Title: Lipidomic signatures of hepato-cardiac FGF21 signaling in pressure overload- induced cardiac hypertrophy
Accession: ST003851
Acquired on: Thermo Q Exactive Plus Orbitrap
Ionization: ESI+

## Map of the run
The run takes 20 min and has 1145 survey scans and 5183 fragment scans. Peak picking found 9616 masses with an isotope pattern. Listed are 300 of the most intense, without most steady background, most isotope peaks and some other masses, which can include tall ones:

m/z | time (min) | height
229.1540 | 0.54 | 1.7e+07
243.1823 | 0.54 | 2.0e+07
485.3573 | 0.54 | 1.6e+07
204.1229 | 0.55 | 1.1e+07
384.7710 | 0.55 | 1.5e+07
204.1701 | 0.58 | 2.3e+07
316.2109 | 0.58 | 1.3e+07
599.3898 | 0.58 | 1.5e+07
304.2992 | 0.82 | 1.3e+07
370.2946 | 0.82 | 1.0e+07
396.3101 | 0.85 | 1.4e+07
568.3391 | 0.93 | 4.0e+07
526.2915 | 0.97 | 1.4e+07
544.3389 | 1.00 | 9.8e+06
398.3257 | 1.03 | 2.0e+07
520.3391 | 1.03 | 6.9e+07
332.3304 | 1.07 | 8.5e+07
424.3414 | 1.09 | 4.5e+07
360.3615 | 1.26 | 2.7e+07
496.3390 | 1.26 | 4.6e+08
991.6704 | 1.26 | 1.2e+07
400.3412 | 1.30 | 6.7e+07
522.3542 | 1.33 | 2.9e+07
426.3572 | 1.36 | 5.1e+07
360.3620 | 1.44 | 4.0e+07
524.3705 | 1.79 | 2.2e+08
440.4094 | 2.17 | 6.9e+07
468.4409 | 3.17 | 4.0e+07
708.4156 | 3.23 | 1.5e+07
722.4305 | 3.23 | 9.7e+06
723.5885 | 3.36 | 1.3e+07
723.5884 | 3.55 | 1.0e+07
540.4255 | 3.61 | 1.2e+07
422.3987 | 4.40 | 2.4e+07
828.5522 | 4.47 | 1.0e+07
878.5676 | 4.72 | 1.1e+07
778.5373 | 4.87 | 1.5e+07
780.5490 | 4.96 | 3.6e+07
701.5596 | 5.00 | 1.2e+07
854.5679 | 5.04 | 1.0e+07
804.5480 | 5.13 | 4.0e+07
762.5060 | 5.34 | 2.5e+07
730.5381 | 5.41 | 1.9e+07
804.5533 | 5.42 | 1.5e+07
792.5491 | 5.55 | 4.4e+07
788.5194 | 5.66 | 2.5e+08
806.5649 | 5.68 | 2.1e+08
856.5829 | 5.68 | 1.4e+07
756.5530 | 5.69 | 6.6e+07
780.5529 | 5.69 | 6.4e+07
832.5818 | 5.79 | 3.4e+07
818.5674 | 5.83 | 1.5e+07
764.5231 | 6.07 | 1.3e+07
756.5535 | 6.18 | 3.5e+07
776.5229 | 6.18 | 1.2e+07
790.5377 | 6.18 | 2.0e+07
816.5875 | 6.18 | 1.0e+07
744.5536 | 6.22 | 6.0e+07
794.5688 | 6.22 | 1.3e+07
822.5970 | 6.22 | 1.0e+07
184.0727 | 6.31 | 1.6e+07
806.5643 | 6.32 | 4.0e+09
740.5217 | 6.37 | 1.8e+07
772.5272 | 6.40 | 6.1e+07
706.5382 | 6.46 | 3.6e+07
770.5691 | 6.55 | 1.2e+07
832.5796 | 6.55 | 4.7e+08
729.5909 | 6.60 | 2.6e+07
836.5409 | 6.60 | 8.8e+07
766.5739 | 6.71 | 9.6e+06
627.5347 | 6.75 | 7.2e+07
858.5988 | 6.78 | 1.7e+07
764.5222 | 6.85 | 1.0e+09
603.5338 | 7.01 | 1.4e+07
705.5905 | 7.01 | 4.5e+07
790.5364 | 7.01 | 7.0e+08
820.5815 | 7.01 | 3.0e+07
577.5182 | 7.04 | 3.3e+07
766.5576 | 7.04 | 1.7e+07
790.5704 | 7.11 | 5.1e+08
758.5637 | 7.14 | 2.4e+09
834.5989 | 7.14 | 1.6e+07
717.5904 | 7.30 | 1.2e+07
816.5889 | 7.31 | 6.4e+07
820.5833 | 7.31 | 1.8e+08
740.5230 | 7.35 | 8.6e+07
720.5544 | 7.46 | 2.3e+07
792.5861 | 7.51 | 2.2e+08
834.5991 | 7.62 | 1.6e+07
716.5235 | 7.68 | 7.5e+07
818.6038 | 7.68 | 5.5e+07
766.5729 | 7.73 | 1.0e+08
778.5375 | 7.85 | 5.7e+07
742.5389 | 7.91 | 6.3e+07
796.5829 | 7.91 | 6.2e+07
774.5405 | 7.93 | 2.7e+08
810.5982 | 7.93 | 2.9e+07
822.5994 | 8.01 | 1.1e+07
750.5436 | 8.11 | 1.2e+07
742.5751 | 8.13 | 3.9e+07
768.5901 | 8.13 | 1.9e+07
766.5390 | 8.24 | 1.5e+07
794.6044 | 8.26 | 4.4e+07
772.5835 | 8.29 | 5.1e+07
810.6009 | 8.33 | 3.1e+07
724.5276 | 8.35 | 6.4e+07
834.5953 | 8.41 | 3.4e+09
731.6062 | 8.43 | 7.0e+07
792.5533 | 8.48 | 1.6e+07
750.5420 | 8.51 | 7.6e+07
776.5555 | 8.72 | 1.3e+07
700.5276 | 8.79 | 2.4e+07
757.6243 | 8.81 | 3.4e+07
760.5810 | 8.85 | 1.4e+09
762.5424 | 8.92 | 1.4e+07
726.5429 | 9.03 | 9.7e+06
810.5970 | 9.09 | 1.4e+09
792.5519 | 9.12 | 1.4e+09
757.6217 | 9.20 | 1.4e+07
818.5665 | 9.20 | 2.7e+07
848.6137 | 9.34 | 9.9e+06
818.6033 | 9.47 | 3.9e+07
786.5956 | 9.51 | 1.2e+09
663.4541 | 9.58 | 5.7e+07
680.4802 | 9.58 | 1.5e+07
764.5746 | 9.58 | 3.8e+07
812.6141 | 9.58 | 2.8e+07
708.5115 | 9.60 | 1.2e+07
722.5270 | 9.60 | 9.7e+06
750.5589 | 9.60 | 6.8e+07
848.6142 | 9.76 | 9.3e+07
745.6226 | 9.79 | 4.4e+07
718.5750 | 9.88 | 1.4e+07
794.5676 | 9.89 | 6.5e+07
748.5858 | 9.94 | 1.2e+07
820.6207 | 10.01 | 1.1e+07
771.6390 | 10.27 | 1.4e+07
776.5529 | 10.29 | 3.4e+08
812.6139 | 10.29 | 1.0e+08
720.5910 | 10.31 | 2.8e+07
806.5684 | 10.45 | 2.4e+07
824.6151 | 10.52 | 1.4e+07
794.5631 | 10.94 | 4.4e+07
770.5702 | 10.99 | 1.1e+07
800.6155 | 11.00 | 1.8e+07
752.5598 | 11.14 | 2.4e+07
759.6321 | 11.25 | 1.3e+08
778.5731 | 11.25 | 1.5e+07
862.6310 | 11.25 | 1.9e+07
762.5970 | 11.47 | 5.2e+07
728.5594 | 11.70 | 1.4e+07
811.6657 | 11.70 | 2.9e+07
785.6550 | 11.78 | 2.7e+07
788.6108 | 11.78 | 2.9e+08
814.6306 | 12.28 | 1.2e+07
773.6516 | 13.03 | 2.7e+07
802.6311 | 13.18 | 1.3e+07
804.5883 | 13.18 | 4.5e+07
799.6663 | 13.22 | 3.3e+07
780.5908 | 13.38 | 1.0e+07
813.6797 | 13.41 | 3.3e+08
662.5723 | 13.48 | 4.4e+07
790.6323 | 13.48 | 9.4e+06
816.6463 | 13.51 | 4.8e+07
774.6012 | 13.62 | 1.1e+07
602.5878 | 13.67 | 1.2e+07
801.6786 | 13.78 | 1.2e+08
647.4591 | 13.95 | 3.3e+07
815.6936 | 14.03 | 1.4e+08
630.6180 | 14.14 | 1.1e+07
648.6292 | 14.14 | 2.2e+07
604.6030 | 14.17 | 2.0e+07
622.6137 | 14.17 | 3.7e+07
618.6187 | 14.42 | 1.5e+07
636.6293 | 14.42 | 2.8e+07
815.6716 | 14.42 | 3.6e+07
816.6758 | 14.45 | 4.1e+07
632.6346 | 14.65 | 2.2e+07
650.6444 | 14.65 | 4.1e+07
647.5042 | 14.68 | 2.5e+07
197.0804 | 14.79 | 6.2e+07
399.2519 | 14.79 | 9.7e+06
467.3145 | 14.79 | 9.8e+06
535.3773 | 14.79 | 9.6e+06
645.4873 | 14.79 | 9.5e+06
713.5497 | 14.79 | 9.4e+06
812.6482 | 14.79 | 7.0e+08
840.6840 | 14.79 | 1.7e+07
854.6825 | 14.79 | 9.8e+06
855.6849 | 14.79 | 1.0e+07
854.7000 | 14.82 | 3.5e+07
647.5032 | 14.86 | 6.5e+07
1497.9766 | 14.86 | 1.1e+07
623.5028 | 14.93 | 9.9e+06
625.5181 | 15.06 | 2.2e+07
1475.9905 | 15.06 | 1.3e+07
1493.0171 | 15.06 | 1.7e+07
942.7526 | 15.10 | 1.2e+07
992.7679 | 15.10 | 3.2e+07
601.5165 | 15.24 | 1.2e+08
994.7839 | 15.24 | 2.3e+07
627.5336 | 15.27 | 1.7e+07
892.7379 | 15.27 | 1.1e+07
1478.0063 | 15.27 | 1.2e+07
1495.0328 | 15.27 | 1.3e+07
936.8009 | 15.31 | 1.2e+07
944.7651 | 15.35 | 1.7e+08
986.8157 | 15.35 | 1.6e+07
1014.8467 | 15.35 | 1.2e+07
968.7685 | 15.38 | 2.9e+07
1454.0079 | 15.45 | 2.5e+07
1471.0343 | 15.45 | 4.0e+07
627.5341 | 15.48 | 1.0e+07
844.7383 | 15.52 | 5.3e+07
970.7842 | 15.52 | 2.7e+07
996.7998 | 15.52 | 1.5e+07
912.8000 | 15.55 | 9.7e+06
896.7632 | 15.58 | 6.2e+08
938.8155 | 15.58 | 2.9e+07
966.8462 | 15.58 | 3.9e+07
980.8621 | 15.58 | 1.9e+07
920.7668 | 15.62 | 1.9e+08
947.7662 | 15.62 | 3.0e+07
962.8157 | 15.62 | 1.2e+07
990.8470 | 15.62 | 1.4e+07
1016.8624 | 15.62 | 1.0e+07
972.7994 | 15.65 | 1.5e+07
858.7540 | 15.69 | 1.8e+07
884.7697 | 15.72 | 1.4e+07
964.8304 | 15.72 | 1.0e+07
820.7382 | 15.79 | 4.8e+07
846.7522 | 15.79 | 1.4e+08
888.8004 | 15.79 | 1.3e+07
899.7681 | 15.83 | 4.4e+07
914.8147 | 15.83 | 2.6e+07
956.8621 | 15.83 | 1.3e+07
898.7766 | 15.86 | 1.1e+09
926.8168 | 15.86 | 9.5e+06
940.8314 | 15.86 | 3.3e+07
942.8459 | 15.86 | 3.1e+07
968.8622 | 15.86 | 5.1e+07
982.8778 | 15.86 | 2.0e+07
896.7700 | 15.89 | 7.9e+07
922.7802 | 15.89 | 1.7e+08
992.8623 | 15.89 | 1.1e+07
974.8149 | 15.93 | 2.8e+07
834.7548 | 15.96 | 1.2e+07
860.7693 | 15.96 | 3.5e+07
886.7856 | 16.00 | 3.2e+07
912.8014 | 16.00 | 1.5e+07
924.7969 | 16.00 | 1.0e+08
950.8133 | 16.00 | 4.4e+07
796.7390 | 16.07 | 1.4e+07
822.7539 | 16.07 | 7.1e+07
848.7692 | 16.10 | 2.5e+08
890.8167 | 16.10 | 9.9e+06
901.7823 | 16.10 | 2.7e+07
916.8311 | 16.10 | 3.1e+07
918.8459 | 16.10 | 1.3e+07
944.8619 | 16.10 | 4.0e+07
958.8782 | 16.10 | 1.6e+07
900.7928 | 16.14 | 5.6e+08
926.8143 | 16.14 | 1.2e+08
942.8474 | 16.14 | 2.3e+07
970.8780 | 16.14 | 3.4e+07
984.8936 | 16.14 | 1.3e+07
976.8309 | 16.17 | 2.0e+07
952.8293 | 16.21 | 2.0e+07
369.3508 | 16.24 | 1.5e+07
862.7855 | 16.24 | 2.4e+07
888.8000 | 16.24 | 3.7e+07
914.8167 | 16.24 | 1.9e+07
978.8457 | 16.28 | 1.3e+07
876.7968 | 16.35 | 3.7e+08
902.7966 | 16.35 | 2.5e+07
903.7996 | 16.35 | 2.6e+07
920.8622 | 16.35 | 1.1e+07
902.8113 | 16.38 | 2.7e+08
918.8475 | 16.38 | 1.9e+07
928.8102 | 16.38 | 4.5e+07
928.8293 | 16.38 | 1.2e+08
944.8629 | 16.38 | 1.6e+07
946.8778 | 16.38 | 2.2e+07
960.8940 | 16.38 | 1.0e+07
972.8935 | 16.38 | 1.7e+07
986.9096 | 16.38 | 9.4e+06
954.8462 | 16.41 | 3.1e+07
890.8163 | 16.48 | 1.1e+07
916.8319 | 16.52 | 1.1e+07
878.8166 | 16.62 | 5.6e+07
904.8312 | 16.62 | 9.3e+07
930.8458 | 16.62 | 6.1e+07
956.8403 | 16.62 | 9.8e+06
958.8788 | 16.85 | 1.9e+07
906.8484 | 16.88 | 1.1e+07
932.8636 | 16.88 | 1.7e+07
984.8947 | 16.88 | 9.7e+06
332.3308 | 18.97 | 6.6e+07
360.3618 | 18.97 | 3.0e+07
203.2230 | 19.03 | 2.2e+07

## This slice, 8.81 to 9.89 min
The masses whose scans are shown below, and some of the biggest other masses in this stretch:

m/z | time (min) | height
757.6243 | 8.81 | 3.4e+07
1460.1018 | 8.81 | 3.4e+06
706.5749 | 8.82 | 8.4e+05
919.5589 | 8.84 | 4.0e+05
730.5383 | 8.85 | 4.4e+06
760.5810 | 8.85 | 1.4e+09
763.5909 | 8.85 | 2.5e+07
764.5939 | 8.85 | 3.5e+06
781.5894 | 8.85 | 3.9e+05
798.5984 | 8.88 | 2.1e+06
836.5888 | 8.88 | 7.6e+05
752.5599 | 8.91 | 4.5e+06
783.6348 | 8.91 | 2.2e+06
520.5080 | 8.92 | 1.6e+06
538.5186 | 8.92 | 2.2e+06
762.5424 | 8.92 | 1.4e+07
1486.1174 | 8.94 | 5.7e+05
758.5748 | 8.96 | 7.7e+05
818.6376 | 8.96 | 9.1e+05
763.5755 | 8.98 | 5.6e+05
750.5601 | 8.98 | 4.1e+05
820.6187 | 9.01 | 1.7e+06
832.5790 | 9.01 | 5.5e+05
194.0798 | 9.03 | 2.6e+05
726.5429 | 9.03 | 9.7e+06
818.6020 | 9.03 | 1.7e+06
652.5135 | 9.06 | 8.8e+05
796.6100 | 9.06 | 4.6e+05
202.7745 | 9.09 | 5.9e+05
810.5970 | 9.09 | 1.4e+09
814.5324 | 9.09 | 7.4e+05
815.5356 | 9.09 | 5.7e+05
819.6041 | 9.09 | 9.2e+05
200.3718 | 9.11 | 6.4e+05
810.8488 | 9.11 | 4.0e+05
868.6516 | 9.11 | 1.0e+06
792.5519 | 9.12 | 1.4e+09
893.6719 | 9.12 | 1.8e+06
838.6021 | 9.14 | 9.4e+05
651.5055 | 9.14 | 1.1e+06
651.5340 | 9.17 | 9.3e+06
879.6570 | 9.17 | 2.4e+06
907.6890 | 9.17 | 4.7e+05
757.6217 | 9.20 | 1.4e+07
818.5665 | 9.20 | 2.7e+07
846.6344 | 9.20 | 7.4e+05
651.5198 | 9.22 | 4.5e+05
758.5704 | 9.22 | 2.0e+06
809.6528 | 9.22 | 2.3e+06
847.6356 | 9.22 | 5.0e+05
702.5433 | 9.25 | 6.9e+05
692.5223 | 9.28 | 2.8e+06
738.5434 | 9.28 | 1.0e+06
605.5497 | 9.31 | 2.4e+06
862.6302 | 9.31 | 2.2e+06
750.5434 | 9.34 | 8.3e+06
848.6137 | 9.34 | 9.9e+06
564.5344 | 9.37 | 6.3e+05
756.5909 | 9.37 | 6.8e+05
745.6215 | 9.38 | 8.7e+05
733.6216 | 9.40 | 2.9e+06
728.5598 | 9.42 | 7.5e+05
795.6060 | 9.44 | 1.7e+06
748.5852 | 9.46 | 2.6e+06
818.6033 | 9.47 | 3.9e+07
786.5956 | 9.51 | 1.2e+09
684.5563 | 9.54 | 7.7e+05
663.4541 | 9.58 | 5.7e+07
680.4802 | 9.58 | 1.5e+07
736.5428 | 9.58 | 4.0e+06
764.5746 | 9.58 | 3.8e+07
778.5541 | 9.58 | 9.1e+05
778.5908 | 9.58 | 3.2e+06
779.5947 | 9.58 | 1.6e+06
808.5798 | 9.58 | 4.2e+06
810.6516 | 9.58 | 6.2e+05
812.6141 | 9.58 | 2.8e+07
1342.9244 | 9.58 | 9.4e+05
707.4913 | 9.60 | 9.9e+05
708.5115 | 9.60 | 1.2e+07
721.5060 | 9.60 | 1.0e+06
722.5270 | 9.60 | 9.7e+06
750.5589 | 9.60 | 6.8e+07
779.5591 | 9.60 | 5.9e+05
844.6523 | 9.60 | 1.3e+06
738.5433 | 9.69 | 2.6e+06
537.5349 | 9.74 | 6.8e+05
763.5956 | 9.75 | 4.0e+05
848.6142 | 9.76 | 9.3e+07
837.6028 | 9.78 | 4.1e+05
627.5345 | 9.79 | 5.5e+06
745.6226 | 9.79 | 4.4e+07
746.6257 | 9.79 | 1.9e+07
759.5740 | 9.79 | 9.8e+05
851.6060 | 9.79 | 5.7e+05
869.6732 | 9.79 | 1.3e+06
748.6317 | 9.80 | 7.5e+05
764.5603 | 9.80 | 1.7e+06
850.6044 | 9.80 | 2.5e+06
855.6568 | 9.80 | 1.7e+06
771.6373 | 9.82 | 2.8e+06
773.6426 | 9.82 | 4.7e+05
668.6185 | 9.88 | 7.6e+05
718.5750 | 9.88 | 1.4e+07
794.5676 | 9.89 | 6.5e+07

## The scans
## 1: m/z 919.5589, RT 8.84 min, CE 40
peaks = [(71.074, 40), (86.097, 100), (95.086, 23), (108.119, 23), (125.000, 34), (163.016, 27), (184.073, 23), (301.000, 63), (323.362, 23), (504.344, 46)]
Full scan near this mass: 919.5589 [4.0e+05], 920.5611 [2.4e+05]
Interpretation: Fragments with one fitting formula: 95.086 C7H11+, 86.097 C5H12N+.

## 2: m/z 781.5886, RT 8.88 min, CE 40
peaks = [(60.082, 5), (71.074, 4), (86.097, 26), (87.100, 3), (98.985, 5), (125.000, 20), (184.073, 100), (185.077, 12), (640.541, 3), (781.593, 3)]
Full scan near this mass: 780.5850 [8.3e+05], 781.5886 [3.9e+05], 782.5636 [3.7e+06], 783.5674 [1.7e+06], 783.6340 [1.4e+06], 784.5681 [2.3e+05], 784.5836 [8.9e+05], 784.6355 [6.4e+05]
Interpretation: Tentative composition C45H83NO7P+.

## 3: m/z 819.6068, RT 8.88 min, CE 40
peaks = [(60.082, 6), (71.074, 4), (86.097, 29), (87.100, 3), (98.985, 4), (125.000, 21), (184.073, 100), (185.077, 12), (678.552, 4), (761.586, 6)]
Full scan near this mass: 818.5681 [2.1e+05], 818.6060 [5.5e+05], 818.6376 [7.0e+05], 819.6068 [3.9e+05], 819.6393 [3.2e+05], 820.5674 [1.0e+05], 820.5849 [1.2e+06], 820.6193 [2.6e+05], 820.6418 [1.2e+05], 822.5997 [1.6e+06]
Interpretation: Probably PC O-40:7, C48H84NO7P, as [M+H]+. What was isolated is the M+1 isotope of that ion. Estimated probability 0.73.

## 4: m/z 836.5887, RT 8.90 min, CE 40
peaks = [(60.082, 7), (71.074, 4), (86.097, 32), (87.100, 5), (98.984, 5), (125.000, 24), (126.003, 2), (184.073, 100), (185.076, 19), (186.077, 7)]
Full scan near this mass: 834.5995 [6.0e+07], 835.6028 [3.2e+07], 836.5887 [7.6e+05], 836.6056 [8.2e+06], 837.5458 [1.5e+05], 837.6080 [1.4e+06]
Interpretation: Fragments with one fitting formula: 86.097 C5H12N+, 60.082 C3H10N+. The spectrum may be mixed.

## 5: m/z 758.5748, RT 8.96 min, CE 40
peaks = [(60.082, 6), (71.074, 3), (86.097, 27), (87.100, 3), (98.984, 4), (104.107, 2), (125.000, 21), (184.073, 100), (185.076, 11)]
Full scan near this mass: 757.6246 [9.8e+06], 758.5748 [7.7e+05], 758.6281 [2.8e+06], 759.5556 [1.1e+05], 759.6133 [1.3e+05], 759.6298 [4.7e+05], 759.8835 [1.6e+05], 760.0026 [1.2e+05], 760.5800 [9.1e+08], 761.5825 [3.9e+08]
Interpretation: Fragments with one fitting formula: 86.097 C5H12N+, 60.082 C3H10N+. The spectrum may be mixed.

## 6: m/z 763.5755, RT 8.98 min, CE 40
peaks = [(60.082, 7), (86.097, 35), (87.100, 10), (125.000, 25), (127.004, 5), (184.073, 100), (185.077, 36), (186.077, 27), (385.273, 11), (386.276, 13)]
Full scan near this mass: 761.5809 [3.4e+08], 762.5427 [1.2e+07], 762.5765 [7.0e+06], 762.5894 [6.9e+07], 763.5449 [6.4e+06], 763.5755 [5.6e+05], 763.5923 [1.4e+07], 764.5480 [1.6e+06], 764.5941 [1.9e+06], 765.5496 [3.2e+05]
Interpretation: Fragments with one fitting formula: 127.004 C5H3O4+, 86.097 C5H12N+, 60.082 C3H10N+. The spectrum may be mixed.

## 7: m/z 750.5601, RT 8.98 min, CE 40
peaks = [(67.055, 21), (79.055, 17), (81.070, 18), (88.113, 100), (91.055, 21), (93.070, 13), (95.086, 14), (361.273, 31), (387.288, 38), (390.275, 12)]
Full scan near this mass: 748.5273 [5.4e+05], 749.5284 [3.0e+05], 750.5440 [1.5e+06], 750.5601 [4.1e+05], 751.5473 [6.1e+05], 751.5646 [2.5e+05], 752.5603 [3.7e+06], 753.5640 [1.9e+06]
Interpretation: Fragments with one fitting formula: 95.086 C7H11+, 93.070 C7H9+, 91.055 C7H7+, 88.113 C5H14N+, 81.070 C6H9+, 79.055 C6H7+, 67.055 C5H7+. Often a marker: 91.055 (benzyl or tropylium); isomers are possible. The spectrum may be mixed.

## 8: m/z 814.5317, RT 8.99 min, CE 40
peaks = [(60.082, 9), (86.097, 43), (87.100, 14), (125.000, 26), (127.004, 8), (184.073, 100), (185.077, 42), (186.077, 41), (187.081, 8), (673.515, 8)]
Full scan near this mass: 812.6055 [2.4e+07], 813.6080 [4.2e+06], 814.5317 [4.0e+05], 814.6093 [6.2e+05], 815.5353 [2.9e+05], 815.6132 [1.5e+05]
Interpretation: Tentative composition C45H78NNaO8P+. Estimated probability 0.78. The spectrum may be mixed.
Assigned peaks:
- 186.077 = C8H12NO4+
- 86.097 = C5H12N+
- 60.082 = C3H10N+

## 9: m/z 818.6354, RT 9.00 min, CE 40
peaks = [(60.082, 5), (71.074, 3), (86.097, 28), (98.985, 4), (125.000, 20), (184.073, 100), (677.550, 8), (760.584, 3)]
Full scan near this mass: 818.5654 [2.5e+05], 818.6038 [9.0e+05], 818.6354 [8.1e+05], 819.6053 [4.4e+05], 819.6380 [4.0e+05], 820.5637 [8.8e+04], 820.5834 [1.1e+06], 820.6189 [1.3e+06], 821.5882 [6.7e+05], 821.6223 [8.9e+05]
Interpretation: Fragments with one fitting formula: 86.097 C5H12N+, 60.082 C3H10N+. The spectrum may be mixed.

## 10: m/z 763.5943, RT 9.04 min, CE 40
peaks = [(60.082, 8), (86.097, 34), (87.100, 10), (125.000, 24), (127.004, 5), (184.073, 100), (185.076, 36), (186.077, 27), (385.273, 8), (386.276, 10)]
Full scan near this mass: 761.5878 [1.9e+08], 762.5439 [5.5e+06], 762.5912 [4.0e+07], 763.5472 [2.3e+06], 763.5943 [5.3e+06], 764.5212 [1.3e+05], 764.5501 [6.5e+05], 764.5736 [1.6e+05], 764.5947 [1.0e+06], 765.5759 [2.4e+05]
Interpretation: Tentative composition C41H84N2O8P+. Estimated probability 0.68.
Assigned peaks:
- 125.000 = C2H6O4P+
- 86.097 = C5H12N+
- 60.082 = C3H10N+

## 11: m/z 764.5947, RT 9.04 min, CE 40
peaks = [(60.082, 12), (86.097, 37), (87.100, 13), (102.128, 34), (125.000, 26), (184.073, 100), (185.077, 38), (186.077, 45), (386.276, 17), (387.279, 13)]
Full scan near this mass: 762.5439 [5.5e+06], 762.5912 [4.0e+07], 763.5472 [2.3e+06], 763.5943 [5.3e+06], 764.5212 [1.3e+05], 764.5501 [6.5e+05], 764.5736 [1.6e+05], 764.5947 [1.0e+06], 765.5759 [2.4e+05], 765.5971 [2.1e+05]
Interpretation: Fragments with one fitting formula: 102.128 C6H16N+, 86.097 C5H12N+, 60.082 C3H10N+.

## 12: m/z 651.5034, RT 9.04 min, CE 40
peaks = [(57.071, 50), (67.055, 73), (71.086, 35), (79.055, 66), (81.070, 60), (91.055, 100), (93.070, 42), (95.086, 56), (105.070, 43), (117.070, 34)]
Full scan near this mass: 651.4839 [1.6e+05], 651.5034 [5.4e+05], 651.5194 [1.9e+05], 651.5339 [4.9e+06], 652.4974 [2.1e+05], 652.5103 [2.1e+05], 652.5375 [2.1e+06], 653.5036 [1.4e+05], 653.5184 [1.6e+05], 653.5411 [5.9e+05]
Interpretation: Candidate ion formulas, none certain: C35H71O10+, score 0.85. The first would be C35H70O10 as [M+H]+. If C35H71O10+: assigned ions: 117.070 C9H9+, 105.070 C8H9+, 95.086 C7H11+, 93.070 C7H9+, 91.055 C7H7+, 81.070 C6H9+, 79.055 C6H7+, 71.086 C5H11+, 67.055 C5H7+, 57.071 C4H9+. The spectrum may be mixed.

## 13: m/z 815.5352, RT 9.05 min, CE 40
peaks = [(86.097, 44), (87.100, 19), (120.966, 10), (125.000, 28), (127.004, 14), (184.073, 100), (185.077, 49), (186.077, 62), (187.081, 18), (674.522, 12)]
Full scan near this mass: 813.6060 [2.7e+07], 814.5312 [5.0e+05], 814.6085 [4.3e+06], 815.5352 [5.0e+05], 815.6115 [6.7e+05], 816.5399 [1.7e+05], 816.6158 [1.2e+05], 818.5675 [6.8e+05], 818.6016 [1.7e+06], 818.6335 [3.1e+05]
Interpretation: The ion is C45H78NNaO8P+. What was isolated is the M+1 isotope of that ion. Estimated probability 0.91. The spectrum may be mixed.

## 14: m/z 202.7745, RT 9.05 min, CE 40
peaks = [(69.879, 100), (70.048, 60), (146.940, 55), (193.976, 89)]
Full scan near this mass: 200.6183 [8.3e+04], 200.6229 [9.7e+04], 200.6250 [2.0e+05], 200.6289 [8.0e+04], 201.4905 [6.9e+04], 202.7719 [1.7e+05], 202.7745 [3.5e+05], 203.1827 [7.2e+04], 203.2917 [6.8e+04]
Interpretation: Likely inorganic or metal-containing ion. Estimated probability 0.65.

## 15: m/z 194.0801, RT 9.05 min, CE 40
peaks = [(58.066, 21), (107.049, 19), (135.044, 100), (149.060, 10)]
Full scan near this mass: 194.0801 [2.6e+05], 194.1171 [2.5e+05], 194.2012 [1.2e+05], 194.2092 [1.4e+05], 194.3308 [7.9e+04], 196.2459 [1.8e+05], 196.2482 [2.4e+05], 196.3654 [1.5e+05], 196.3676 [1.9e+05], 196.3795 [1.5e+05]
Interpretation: Tentative composition C10H12NO3+. The call may need more than this one scan. Estimated probability 0.54. The spectrum may be mixed.
Assigned peaks:
- 149.060 = C9H9O2+
- 135.044 = C8H7O2+
- 107.049 = C7H7O+
- 58.066 = C3H8N+
Structure candidates for C10H11NO3 [M+H]+, most likely first:
- 0.10 Phenylacetylglycine, O=C(O)CNC(=O)Cc1ccccc1
- 0.90 something else

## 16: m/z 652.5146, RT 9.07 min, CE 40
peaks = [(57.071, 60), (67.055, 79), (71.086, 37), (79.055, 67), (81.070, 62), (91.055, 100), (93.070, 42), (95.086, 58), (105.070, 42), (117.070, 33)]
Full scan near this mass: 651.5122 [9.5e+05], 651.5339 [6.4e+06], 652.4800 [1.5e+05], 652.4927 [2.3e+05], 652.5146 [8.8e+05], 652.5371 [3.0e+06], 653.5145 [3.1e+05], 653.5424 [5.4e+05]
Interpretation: Candidate ion formulas, none certain: C38H70NO7+, score 0.76. If C38H70NO7+: peaks explained: 117.070 C9H9+, 105.070 C8H9+, 95.086 C7H11+, 93.070 C7H9+, 91.055 C7H7+, 81.070 C6H9+, 79.055 C6H7+, 71.086 C5H11+, 67.055 C5H7+, 57.071 C4H9+. The spectrum may be mixed.

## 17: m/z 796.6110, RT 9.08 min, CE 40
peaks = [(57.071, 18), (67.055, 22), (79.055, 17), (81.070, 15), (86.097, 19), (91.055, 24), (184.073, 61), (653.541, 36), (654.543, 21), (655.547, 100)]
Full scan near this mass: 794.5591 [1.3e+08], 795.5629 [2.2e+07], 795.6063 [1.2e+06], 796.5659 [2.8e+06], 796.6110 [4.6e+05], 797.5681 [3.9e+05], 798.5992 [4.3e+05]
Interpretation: Fragments with one fitting formula: 91.055 C7H7+, 86.097 C5H12N+, 81.070 C6H9+, 79.055 C6H7+, 67.055 C5H7+, 57.071 C4H9+. Often a marker: 91.055 (benzyl or tropylium); isomers are possible. The spectrum may be mixed.

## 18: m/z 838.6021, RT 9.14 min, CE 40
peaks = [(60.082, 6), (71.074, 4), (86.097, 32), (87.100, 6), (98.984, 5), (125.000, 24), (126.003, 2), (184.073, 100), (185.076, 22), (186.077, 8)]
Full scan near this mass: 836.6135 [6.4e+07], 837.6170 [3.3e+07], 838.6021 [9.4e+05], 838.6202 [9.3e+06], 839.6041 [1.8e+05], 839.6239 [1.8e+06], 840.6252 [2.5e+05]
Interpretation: Fragments with one fitting formula: 86.097 C5H12N+, 60.082 C3H10N+. The spectrum may be mixed.

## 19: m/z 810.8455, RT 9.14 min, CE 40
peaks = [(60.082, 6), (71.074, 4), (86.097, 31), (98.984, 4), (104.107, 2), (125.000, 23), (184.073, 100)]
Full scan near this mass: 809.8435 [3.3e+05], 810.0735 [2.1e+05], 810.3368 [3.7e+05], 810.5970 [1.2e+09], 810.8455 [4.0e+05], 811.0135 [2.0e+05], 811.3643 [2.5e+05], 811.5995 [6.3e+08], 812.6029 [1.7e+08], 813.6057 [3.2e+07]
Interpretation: Fragments with one fitting formula: 86.097 C5H12N+, 60.082 C3H10N+. The spectrum may be mixed.

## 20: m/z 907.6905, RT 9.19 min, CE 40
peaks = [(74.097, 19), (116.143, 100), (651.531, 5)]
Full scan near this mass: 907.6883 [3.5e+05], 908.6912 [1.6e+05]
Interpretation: Fragments with one fitting formula: 116.143 C7H18N+, 74.097 C4H12N+.

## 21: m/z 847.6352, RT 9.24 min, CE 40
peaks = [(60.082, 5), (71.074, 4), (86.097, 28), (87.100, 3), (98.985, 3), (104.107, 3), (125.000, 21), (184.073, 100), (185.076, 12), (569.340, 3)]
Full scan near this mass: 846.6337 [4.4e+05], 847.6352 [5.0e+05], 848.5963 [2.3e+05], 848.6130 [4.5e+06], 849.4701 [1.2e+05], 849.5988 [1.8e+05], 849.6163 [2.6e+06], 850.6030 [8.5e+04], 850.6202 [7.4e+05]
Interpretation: Tentative composition C49H88N2O7P+. Another ion of the same compound would help confirm this. Estimated probability 0.60.
Assigned peaks:
- 125.000 = C2H6O4P+
- 86.097 = C5H12N+
- 60.082 = C3H10N+

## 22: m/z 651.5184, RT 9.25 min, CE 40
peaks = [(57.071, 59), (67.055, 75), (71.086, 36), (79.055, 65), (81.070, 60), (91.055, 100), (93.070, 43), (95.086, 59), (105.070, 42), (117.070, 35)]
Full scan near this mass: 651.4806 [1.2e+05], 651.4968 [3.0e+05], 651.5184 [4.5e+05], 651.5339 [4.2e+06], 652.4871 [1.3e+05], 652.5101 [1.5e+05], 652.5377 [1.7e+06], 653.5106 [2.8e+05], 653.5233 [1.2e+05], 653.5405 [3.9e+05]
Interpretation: Candidate ion formulas, none certain: C39H71O7+, score 0.65. The first would be C39H70O7 as [M+H]+. If C39H71O7+: fragment formulas: 117.070 C9H9+, 105.070 C8H9+, 95.086 C7H11+, 93.070 C7H9+, 91.055 C7H7+, 81.070 C6H9+, 79.055 C6H7+, 71.086 C5H11+, 67.055 C5H7+, 57.071 C4H9+. The spectrum may be mixed.

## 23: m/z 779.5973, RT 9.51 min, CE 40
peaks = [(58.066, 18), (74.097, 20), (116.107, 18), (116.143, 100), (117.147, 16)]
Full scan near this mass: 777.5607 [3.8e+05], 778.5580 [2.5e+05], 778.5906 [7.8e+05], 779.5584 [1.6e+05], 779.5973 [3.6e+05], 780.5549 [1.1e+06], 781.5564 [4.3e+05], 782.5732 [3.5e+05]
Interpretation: Probably SM 38:2;O2, C43H85N2O6P, as [M+Na]+. Another ion of the same compound would help confirm this. Estimated probability 0.85.
Assigned peaks:
- 116.143 = C7H18N+
- 116.107 = C6H14NO+
- 74.097 = C4H12N+
- 58.066 = C3H8N+

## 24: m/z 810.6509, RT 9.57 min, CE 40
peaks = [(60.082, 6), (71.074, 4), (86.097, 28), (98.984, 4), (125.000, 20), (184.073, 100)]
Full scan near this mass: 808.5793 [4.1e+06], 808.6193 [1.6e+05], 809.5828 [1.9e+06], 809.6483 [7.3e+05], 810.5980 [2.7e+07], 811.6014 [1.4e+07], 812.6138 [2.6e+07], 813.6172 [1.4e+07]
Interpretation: Fragments with one fitting formula: 86.097 C5H12N+, 60.082 C3H10N+. The spectrum may be mixed.

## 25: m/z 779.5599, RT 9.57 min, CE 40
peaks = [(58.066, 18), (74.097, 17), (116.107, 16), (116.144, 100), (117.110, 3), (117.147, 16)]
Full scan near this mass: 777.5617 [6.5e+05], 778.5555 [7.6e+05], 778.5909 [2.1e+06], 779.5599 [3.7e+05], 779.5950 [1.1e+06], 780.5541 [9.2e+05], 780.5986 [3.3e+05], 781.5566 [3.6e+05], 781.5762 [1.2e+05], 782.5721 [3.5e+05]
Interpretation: Fragments with one fitting formula: 116.144 C7H18N+, 74.097 C4H12N+, 58.066 C3H8N+. The spectrum may be mixed.

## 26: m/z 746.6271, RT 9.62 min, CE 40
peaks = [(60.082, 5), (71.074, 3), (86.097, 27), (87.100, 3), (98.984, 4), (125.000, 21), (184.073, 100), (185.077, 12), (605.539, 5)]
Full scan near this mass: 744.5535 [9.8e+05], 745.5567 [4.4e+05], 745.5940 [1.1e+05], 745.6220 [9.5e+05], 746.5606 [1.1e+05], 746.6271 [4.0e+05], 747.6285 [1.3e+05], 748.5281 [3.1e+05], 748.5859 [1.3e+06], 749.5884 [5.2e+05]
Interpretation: [M+H]+ of SM 37:1;O2, C42H85N2O6P. What was isolated is the M+1 isotope of that ion. Estimated probability 0.90.

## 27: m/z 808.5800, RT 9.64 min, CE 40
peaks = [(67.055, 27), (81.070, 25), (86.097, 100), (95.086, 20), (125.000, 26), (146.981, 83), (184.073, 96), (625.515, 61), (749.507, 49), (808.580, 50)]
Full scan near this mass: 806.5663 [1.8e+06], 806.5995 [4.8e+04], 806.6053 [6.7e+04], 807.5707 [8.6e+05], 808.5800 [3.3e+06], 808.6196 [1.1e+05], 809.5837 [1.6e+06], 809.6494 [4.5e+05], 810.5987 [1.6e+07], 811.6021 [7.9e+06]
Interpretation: Tentative composition C44H84NNaO8P+. Estimated probability 0.52.
Assigned peaks:
- 808.580 = precursor
- 749.507 = C41H75NaO8P+
- 146.981 = C2H5NaO4P+
- 95.086 = C7H11+
- 86.097 = C5H12N+
- 81.070 = C6H9+
- 67.055 = C5H7+

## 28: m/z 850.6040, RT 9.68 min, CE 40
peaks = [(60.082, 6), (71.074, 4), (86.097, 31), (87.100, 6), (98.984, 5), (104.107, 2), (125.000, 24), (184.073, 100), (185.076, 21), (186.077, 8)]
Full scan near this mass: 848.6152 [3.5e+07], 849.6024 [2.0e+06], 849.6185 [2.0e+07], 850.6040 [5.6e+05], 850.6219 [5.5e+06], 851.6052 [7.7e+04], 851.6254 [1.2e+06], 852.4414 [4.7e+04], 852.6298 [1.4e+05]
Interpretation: Fragments with one fitting formula: 86.097 C5H12N+, 60.082 C3H10N+. The spectrum may be mixed.

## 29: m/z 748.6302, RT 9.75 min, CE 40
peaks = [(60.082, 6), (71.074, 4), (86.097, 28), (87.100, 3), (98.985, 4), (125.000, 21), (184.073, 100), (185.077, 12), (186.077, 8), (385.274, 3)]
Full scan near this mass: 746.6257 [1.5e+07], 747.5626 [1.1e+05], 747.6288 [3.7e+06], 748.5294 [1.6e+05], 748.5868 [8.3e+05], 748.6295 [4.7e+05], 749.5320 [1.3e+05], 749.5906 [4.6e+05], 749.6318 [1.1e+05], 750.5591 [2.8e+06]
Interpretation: Tentative composition C41H87N3O6P+. Another ion of the same compound would help confirm this. Estimated probability 0.69. The spectrum may be mixed.
Assigned peaks:
- 125.000 = C2H6O4P+
- 98.985 = H4O4P+
- 86.097 = C5H12N+
- 60.082 = C3H10N+

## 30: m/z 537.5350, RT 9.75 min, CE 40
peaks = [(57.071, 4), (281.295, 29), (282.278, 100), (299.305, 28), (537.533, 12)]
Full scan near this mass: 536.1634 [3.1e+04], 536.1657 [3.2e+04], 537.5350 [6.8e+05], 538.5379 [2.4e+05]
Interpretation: Tentatively N-[2-(hexadecanoylamino)ethyl]hexadecanamide, CCCCCCCCCCCCCCCC(=O)NCCNC(=O)CCCCCCCCCCCCCCC or a related isomer (C34H68N2O2, [M+H]+). Estimated probability 0.51. Class: Fatty Acyls.
Assigned peaks:
- 537.533 = precursor
- 299.305 = C18H39N2O+
- 282.278 = C18H36NO+
- 281.295 = C18H37N2+
Structure candidates for C34H68N2O2 [M+H]+, most likely first:
- 0.47 N-[2-(hexadecanoylamino)ethyl]hexadecanamide, CCCCCCCCCCCCCCCC(=O)NCCNC(=O)CCCCCCCCCCCCCCC
- 0.04 2-hexyl-N-[2-(2-hexyldecanoylamino)ethyl]decanamide, CCCCCCCCC(CCCCCC)C(=O)NCCNC(=O)C(CCCCCC)CCCCCCCC
- 0.49 something else

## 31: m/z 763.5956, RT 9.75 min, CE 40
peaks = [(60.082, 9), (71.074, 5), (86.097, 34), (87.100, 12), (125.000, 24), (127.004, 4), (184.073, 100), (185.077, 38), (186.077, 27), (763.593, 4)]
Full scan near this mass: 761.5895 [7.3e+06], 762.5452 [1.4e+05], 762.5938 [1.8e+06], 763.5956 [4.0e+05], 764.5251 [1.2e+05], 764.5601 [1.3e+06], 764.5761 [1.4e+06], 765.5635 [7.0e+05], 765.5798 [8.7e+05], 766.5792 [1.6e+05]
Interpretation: Tentative composition C41H84N2O8P+. Estimated probability 0.68.
Assigned peaks:
- 763.593 = precursor
- 125.000 = C2H6O4P+
- 86.097 = C5H12N+
- 60.082 = C3H10N+

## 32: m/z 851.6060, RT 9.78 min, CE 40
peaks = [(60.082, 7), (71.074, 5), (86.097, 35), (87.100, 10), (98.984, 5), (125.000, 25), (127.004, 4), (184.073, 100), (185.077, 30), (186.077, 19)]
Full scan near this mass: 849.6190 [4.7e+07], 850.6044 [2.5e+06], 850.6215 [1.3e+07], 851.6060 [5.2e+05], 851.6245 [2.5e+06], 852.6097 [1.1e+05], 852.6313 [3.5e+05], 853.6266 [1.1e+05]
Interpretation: Fragments with one fitting formula: 86.097 C5H12N+, 60.082 C3H10N+. The spectrum may be mixed.

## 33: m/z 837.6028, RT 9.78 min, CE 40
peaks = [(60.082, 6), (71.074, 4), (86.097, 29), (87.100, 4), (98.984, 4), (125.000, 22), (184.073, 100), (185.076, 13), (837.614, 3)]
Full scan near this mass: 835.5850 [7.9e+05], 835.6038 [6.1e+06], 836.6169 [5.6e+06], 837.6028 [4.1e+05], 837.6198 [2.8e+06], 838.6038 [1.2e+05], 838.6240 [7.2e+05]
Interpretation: Fragments with one fitting formula: 86.097 C5H12N+, 60.082 C3H10N+. The spectrum may be mixed.

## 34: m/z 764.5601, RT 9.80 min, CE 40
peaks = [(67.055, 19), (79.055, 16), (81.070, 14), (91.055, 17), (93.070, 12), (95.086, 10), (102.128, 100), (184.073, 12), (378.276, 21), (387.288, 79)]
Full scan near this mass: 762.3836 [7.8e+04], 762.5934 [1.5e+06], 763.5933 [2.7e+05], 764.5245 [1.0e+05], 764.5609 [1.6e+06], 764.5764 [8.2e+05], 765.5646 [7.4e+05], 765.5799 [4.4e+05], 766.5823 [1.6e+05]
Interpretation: Fragments with one fitting formula: 102.128 C6H16N+, 95.086 C7H11+, 93.070 C7H9+, 91.055 C7H7+, 81.070 C6H9+, 79.055 C6H7+, 67.055 C5H7+. Often a marker: 91.055 (benzyl or tropylium); isomers are possible. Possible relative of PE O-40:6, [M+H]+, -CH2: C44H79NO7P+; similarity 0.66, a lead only.

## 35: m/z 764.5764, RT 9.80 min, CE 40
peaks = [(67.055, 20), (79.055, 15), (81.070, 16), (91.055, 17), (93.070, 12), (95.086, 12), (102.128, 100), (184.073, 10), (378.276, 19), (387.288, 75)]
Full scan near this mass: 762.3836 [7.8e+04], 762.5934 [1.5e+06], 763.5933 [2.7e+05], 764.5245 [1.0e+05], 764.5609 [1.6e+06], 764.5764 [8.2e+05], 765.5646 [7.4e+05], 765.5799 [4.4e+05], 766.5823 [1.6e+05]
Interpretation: Fragments with one fitting formula: 102.128 C6H16N+, 95.086 C7H11+, 93.070 C7H9+, 91.055 C7H7+, 81.070 C6H9+, 79.055 C6H7+, 67.055 C5H7+. Often a marker: 91.055 (benzyl or tropylium); isomers are possible. The spectrum may be mixed.

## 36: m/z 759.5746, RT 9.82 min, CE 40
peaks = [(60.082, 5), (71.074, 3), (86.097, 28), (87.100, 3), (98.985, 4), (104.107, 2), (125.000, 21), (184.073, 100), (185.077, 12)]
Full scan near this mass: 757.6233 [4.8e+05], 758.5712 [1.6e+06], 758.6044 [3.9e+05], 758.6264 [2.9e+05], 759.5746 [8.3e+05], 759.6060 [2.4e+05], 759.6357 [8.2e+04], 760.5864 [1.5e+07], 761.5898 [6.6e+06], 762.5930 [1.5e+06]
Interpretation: Probably PC 34:2, C42H80NO8P, as [M+H]+. What was isolated is the M+1 isotope of that ion. Estimated probability 0.81.

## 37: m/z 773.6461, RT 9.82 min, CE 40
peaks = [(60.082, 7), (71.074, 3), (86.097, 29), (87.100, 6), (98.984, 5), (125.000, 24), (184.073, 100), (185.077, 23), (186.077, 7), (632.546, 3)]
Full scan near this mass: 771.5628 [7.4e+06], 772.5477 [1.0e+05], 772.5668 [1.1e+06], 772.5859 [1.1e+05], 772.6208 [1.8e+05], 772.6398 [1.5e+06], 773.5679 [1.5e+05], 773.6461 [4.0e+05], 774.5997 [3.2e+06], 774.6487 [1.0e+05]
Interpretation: Probably SM 39:2;O2, C44H87N2O6P, as [M+H]+. What was isolated is the M+2 isotope of that ion. Estimated probability 0.75.

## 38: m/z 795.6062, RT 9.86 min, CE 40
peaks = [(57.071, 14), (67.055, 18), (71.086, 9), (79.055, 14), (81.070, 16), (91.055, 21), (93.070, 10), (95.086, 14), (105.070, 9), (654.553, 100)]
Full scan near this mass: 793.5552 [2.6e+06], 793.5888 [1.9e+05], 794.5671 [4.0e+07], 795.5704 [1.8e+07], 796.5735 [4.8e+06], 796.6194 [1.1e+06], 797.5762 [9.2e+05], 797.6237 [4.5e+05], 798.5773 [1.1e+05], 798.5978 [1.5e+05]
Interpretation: The ion is C46H85NO7P+. Estimated probability 0.91. Class: Glycerophospholipids. What was isolated is the M+1 isotope of that ion. The spectrum may be mixed.

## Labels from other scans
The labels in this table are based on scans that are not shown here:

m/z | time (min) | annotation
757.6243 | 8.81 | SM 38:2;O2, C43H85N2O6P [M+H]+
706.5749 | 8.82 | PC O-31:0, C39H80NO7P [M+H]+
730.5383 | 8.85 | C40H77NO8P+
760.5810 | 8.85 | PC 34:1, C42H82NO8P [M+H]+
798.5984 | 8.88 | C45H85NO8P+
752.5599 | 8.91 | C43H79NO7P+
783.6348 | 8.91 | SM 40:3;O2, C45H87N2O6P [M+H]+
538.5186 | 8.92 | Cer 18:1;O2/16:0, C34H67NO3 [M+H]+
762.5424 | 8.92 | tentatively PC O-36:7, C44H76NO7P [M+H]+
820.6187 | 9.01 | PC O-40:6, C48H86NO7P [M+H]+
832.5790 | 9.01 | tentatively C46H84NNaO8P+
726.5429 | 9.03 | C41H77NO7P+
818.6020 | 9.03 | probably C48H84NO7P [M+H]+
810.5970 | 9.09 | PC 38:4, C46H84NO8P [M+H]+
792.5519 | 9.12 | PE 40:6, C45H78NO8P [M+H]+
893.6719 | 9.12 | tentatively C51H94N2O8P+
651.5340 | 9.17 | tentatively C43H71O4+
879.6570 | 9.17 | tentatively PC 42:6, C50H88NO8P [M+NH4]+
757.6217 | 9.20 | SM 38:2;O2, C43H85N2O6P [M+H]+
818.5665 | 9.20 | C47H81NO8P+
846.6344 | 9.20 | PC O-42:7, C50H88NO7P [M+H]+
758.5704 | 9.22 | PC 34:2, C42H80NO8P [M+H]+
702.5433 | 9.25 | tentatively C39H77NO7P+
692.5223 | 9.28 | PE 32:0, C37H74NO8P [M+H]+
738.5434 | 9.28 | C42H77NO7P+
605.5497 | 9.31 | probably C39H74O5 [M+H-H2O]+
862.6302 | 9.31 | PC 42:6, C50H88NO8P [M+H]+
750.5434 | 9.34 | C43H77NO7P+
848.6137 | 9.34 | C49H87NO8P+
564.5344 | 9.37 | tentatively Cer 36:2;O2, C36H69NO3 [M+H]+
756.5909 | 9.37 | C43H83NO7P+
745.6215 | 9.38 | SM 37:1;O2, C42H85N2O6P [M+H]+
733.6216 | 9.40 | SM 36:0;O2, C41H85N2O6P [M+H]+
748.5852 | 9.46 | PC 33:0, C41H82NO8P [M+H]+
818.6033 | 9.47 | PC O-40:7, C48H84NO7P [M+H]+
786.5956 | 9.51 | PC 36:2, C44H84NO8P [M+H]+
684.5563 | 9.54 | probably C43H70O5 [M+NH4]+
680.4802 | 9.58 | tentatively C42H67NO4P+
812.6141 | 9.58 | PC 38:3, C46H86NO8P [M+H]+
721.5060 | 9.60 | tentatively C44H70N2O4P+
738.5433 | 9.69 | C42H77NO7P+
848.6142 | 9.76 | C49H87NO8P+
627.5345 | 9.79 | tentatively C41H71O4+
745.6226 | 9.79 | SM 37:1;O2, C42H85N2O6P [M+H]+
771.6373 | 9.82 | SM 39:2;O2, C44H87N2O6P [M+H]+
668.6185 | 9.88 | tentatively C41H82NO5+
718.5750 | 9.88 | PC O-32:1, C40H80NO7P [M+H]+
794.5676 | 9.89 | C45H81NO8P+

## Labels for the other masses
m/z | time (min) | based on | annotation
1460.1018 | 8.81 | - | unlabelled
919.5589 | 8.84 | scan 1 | unlabelled
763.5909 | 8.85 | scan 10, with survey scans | probably an isotope peak of 760.5810, and not the ion that its scan alone suggests
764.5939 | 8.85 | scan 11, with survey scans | probably an isotope peak of 760.5810
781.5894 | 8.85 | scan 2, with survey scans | probably an isotope peak of 780.5856
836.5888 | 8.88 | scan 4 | unlabelled
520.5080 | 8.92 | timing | probably [M+H-H2O]+ of the molecule that gives 538.5186 (Cer 18:1;O2/16:0)
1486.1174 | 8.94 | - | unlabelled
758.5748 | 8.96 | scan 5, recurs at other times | unlabelled (perhaps background, or a peak's tail)
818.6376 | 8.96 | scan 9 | unlabelled
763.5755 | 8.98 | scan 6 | unlabelled
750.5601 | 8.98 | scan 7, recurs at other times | unlabelled (perhaps background, or a peak's tail)
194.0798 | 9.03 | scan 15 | tentatively C10H12NO3+ (the spectrum may be mixed)
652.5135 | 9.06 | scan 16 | unlabelled
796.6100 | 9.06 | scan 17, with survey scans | probably an isotope peak of 795.6068
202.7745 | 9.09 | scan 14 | probably an inorganic or metal-containing ion
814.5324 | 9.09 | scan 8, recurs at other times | tentatively C45H78NNaO8P+ (the spectrum may be mixed) (perhaps background, or a peak's tail)
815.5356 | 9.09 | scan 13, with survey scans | probably an isotope peak of 814.5324
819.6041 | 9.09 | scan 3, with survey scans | probably an isotope peak of 818.6020
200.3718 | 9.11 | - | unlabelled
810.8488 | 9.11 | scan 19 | unlabelled
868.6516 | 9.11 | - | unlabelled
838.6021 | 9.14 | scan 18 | unlabelled
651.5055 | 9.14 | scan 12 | unlabelled
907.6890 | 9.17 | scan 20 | unlabelled
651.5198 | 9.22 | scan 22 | unlabelled
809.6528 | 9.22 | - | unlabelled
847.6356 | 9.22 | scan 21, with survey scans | probably an isotope peak of 846.6344, and not the ion that its scan alone suggests
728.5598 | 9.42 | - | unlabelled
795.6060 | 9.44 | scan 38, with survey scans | probably an isotope peak of 794.6025
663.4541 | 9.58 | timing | probably [M+H]+ of the molecule that gives 680.4802 (tentatively C42H63O4P)
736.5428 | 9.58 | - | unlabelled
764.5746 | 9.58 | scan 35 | unlabelled
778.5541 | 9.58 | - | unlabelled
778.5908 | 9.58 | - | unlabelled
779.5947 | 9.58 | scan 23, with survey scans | probably an isotope peak of 778.5908, and not the ion that its scan alone suggests
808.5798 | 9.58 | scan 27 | tentatively C44H84NNaO8P+
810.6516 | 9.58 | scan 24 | unlabelled
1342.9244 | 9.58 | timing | probably [2M+NH4]+ of the molecule that gives 680.4802 (tentatively C42H63O4P)
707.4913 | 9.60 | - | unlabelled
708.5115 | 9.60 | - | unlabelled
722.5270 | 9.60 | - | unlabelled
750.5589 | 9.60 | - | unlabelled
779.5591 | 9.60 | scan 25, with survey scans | probably an isotope peak of 778.5541
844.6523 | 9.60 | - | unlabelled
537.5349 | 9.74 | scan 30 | tentatively N-[2-(hexadecanoylamino)ethyl]hexadecanamide or an isomer, C34H68N2O2 [M+H]+, usually a lab contaminant
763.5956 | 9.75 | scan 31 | tentatively C41H84N2O8P+
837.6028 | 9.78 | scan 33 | unlabelled
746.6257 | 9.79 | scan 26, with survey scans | probably an isotope peak of 745.6226
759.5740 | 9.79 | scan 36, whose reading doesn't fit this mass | unlabelled
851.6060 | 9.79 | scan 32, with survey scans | probably an isotope peak of 848.6142
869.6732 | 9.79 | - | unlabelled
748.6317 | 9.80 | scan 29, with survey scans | probably an isotope peak of 745.6226, and not the ion that its scan alone suggests
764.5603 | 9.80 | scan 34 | unlabelled
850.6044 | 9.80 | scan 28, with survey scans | probably an isotope peak of 848.6142
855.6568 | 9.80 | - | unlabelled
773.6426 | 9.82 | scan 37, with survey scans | probably an isotope peak of 771.6373

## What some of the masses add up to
- At 8.92 min, 2 masses probably come from one molecule, Cer 18:1;O2/16:0 (C34H67NO3): 538.5186 [M+H]+ and 520.5080 [M+H-H2O]+.
- At 9.58 min, 3 masses probably come from one molecule, C42H63O4P: 680.4802 [M+NH4]+, 663.4541 [M+H]+ and 1342.9244 [2M+NH4]+.